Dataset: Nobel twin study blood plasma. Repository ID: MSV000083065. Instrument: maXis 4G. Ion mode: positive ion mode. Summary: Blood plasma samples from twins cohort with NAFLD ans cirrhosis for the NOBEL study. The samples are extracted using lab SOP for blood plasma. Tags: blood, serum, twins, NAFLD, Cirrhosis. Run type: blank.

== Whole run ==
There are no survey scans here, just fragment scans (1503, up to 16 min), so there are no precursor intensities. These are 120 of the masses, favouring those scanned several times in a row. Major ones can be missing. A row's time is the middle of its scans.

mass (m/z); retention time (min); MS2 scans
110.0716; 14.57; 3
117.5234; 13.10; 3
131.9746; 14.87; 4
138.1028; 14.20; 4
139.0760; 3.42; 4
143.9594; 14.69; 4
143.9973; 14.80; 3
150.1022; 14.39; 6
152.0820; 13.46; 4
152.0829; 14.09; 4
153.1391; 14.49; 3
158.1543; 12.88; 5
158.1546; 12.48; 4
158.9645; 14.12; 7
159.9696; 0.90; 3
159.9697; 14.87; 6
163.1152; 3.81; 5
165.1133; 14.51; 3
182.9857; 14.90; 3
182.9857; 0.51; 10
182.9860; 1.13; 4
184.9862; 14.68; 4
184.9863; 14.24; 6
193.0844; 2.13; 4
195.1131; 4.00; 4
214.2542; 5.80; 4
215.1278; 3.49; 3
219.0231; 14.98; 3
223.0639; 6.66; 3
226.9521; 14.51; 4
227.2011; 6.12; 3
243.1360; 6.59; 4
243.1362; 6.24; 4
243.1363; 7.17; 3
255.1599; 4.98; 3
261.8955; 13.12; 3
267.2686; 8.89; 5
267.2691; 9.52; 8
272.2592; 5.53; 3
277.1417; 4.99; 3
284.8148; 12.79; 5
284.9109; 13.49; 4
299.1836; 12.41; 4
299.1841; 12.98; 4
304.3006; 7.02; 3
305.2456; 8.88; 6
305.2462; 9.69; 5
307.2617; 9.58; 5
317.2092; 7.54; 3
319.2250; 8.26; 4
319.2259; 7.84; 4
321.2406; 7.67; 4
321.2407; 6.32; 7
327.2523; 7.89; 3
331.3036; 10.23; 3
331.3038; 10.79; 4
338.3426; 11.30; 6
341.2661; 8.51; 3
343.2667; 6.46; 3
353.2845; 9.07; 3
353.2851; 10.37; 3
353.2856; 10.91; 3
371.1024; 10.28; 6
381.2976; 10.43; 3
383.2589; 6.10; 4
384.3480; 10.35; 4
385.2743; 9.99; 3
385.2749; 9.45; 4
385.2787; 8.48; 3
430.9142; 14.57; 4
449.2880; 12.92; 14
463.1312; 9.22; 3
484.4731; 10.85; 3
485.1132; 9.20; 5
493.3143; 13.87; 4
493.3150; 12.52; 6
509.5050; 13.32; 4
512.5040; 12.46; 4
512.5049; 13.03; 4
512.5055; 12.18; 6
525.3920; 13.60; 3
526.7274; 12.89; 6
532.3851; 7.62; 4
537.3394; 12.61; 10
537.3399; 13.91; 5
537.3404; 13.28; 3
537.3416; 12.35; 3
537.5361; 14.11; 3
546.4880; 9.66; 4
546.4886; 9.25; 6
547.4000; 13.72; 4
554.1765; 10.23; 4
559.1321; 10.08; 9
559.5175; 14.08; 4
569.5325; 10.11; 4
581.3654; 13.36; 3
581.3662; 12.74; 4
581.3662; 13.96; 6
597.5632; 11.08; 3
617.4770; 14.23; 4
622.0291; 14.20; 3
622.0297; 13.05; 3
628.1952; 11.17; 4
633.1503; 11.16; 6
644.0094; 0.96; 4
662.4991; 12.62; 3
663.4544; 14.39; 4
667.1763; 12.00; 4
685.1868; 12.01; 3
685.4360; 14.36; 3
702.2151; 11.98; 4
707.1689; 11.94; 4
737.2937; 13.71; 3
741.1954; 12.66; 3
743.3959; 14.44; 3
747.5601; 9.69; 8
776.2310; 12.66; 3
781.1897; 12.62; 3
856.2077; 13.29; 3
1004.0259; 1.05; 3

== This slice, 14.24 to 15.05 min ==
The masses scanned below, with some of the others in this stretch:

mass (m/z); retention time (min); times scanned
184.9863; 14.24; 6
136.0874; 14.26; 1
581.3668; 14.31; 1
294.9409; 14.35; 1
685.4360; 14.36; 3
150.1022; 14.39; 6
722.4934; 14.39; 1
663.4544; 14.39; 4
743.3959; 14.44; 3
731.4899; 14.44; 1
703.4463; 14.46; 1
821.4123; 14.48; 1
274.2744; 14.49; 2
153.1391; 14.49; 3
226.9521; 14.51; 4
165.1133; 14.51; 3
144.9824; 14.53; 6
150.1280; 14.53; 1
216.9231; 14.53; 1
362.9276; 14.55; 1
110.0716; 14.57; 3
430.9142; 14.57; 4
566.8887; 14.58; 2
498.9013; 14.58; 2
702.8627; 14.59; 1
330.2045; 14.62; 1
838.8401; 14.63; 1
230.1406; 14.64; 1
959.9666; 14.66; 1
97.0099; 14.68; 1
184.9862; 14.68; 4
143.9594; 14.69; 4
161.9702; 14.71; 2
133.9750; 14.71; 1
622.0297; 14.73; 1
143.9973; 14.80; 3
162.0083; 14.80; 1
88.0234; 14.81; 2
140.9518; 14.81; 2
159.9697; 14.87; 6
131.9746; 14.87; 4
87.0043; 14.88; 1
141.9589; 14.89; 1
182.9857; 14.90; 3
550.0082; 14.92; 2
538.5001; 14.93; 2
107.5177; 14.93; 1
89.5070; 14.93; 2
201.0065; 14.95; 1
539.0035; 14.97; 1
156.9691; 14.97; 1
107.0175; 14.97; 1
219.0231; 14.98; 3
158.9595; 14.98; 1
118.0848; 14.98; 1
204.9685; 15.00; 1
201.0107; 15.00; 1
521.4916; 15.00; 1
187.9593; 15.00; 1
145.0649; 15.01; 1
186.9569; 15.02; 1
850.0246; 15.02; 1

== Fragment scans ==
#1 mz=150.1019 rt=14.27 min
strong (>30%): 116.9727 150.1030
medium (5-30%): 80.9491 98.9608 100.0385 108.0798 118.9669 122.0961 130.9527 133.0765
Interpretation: Tentative composition C8H12N3+. This scan alone may not settle the call.

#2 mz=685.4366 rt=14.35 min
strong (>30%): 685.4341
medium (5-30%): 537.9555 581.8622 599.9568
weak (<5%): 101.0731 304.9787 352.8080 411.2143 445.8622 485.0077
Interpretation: The ion is C42H63NaO4P+. Another ion of the same compound would help confirm this.

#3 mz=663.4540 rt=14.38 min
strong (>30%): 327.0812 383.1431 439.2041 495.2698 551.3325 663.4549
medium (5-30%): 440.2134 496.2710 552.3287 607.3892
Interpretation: The ion is C42H64O4P+. This scan alone may not settle the call.

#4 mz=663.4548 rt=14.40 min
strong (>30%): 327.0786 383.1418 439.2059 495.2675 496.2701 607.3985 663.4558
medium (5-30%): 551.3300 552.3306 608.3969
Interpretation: Likely Tris(2,4-di-tert-butylphenyl)phosphate, CC(C)(C)c1ccc(OP(=O)(Oc2ccc(C(C)(C)C)cc2C(C)(C)C)Oc2ccc(C(C)(C)C)cc2C(C)(C)C)c(C(C)(C)C)c1 (C42H63O4P, [M+H]+). This scan alone may not settle the call.
Annotated peaks:
  663.4558 C42H64O4P+ precursor
  608.3969 C38H57O4P+•
  551.3300 C34H48O4P+
  495.2675 C30H40O4P+
  383.1418 C22H24O4P+
Possible structures for C42H63O4P [M+H]+ (probability):
  0.77 Tris(2,4-di-tert-butylphenyl)phosphate, CC(C)(C)c1ccc(OP(=O)(Oc2ccc(C(C)(C)C)cc2C(C)(C)C)Oc2ccc(C(C)(C)C)cc2C(C)(C)C)c(C(C)(C)C)c1
  0.03 tris(3,5-ditert-butylphenyl) phosphate, CC(C)(C)c1cc(OP(=O)(Oc2cc(C(C)(C)C)cc(C(C)(C)C)c2)Oc2cc(C(C)(C)C)cc(C(C)(C)C)c2)cc(C(C)(C)C)c1
  0.20 not listed

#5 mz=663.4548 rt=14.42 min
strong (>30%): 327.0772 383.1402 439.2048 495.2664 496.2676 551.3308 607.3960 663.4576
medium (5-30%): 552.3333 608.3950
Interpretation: Tris(2,4-di-tert-butylphenyl)phosphate, C42H63O4P, [M+H]+, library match (level 2). SMILES CC(C)(C)c1ccc(OP(=O)(Oc2ccc(C(C)(C)C)cc2C(C)(C)C)Oc2ccc(C(C)(C)C)cc2C(C)(C)C)c(C(C)(C)C)c1 Stereochemistry is not determined.
Annotated peaks:
  663.4576 C42H64O4P+ precursor
  551.3308 C34H48O4P+
  495.2664 C30H40O4P+
  439.2048 C26H32O4P+
  383.1402 C22H24O4P+
  327.0772 C18H16O4P+

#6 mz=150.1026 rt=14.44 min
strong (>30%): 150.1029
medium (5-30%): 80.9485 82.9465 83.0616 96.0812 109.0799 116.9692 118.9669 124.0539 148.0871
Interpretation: Tentative composition C8H12N3+. This scan alone may not settle the call.

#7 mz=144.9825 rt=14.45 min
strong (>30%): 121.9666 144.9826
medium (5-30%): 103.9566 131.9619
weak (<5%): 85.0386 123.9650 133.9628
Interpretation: Reads as inorganic or metal-containing ion.

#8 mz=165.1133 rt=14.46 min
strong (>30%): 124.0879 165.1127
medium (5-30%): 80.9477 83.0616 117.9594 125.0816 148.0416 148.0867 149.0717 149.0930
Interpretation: The ion is C8H13N4+. This scan alone may not settle the call.

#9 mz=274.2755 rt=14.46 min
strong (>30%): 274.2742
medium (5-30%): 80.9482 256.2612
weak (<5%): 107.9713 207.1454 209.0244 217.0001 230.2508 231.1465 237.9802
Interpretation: Tentative composition C16H36NO2+. This scan alone may not settle the call.

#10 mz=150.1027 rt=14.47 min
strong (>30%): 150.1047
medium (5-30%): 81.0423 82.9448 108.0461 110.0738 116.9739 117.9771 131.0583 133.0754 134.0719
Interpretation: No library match. No confident formula. Precursor loses NH3 to 133.0754. Fragments with one fitting formula: 133.0754 C8H9N2+.

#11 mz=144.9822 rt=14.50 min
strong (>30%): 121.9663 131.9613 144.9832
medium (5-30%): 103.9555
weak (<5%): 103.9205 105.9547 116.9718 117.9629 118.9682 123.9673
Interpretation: Reads as inorganic or metal-containing ion.

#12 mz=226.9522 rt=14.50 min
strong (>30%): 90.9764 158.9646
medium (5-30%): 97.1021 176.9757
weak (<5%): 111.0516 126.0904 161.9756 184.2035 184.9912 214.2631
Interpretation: Reads as salt cluster ion.

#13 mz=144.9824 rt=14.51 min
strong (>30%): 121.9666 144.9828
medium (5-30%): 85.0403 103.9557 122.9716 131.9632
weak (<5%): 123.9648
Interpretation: Reads as inorganic or metal-containing ion. This scan alone may not settle the call.

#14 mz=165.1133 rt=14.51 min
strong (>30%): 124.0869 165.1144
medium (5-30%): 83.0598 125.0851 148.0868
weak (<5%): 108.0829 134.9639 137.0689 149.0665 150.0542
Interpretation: The ion is C8H13N4+. This scan alone may not settle the call.
Annotated peaks:
  165.1144 C8H13N4+ precursor
  148.0868 C8H10N3+ (loss of NH3)
  124.0869 C6H10N3+ (loss of C2H3N)
  83.0598 C4H7N2+ (loss of C4H6N2)

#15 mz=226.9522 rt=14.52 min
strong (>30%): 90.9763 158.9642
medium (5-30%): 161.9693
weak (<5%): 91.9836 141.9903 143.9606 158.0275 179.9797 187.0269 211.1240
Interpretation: Reads as salt cluster ion.

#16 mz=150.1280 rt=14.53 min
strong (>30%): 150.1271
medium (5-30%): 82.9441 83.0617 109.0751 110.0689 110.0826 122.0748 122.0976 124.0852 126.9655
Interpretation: Tentative composition C10H16N+.

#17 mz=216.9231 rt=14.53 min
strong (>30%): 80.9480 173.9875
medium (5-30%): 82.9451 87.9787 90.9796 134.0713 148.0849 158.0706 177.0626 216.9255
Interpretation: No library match. No confident formula.

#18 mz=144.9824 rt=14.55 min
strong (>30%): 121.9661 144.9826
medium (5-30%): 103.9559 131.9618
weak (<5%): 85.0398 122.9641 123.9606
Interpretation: Reads as inorganic or metal-containing ion.

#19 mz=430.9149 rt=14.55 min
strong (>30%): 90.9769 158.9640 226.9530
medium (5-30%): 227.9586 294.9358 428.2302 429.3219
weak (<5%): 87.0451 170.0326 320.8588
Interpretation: Reads as salt cluster ion.

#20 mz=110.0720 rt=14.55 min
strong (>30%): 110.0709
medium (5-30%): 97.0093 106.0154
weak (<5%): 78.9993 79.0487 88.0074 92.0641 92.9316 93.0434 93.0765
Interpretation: C5H8N3+; most likely C5H7N3 as [M+H]+. No structure assigned.

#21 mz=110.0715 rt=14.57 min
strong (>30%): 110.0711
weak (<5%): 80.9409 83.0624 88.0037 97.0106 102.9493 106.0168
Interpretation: C5H8N3+; most likely C5H7N3 as [M+H]+. No structure assigned.

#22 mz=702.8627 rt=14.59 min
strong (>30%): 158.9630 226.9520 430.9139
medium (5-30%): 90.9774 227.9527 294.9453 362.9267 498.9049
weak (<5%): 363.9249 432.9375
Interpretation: Reads as salt cluster ion.

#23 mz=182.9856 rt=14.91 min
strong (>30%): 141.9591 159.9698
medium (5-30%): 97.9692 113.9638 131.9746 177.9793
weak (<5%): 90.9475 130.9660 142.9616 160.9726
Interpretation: Reads as inorganic or metal-containing ion.

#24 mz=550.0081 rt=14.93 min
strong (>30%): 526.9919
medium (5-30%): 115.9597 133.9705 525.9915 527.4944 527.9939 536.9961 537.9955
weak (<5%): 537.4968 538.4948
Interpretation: Reads as inorganic or metal-containing ion. This scan alone may not settle the call.

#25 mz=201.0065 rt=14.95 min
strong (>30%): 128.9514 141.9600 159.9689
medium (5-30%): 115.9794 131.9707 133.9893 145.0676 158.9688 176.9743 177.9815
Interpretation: Reads as inorganic or metal-containing ion.

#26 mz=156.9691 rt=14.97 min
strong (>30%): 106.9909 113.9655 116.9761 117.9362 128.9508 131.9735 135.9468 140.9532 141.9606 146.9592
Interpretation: Reads as inorganic or metal-containing ion.

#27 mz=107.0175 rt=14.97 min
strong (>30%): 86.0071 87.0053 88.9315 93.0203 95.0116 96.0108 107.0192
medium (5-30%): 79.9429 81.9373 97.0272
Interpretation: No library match. No confident formula.

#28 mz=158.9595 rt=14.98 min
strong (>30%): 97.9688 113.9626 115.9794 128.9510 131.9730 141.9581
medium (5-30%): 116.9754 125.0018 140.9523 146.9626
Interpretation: Reads as inorganic or metal-containing ion.

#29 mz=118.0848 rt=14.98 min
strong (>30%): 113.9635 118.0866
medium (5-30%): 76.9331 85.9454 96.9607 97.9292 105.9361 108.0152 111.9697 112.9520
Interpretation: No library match. No confident formula.

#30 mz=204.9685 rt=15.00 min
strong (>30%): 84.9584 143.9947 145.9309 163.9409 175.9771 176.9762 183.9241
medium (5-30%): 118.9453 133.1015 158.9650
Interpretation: Reads as inorganic or metal-containing ion.

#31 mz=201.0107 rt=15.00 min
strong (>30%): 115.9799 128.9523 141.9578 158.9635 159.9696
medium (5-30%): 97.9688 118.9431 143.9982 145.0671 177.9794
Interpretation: Reads as inorganic or metal-containing ion.

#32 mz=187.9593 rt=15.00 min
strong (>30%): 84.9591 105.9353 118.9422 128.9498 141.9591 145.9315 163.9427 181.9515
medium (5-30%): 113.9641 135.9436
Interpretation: Reads as inorganic or metal-containing ion.

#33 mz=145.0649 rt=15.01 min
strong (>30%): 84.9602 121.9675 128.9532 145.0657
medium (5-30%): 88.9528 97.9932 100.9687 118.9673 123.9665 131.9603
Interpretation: Tentative composition C10H9O+. Much of the strong signal is not assigned to this ion.

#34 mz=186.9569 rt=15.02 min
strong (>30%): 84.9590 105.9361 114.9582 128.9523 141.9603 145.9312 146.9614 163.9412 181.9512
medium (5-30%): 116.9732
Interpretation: Reads as inorganic or metal-containing ion.

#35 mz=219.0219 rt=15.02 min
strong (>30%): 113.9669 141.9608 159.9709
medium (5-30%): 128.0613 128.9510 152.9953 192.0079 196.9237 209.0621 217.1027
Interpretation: Reads as inorganic or metal-containing ion.

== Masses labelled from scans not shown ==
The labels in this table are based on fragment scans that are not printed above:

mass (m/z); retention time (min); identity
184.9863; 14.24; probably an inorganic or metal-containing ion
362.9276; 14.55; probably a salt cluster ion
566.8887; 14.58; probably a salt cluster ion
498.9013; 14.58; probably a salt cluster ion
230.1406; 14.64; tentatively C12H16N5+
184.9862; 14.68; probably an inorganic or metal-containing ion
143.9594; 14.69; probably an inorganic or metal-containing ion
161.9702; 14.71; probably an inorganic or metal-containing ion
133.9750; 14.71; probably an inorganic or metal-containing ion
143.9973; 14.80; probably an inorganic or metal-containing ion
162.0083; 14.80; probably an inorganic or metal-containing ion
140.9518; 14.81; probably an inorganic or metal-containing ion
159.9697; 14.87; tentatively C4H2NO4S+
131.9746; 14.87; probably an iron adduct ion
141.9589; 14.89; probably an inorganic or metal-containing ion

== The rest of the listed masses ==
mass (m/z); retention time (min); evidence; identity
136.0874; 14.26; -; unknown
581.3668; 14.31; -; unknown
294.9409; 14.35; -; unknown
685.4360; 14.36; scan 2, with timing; probably [M+Na]+ of the molecule that gives 663.4544 (likely Tris(2,4-di-tert-butylphenyl)phosphate), usually a lab contaminant
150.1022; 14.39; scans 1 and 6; tentatively C8H12N3+
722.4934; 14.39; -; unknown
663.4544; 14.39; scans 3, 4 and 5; likely Tris(2,4-di-tert-butylphenyl)phosphate, C42H63O4P [M+H]+, usually a lab contaminant
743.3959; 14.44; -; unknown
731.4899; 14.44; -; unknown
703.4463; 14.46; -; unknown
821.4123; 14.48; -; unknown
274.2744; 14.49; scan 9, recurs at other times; tentatively C16H36NO2+ (perhaps background, or a peak's tail)
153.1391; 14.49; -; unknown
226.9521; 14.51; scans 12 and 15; probably a salt cluster ion
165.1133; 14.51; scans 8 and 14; probably C8H13N4+
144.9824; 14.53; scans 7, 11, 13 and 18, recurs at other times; probably an inorganic or metal-containing ion (perhaps background, or a peak's tail)
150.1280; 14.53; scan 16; tentatively C10H16N+
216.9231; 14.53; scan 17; unknown
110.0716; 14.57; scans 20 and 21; probably C5H7N3 [M+H]+
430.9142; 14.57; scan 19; probably a salt cluster ion
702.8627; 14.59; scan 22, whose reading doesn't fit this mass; unknown
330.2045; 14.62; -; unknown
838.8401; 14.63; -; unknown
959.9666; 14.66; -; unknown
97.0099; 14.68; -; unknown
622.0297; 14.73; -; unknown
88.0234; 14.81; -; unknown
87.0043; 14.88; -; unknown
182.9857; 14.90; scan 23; probably an inorganic or metal-containing ion
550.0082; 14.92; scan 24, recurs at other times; probably an inorganic or metal-containing ion (perhaps background, or a peak's tail)
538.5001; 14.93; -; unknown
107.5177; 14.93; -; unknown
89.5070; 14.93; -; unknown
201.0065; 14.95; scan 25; probably an inorganic or metal-containing ion
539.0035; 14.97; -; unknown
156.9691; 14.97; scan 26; probably an inorganic or metal-containing ion
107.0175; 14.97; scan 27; unknown
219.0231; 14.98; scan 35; probably an inorganic or metal-containing ion
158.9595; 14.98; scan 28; probably an inorganic or metal-containing ion
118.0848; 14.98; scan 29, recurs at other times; unknown (perhaps background, or a peak's tail)
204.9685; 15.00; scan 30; probably an inorganic or metal-containing ion
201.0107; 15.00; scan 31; probably an inorganic or metal-containing ion
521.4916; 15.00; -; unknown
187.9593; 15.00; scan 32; probably an inorganic or metal-containing ion
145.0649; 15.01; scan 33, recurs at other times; tentatively C10H9O+ (the spectrum may be mixed) (perhaps background, or a peak's tail)
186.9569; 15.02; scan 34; probably an inorganic or metal-containing ion
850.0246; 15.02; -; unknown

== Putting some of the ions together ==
- At 14.39 min, 2 masses probably come from one molecule, likely Tris(2,4-di-tert-butylphenyl)phosphate (C42H63O4P), usually a lab contaminant: 663.4544 [M+H]+ and 685.4360 [M+Na]+.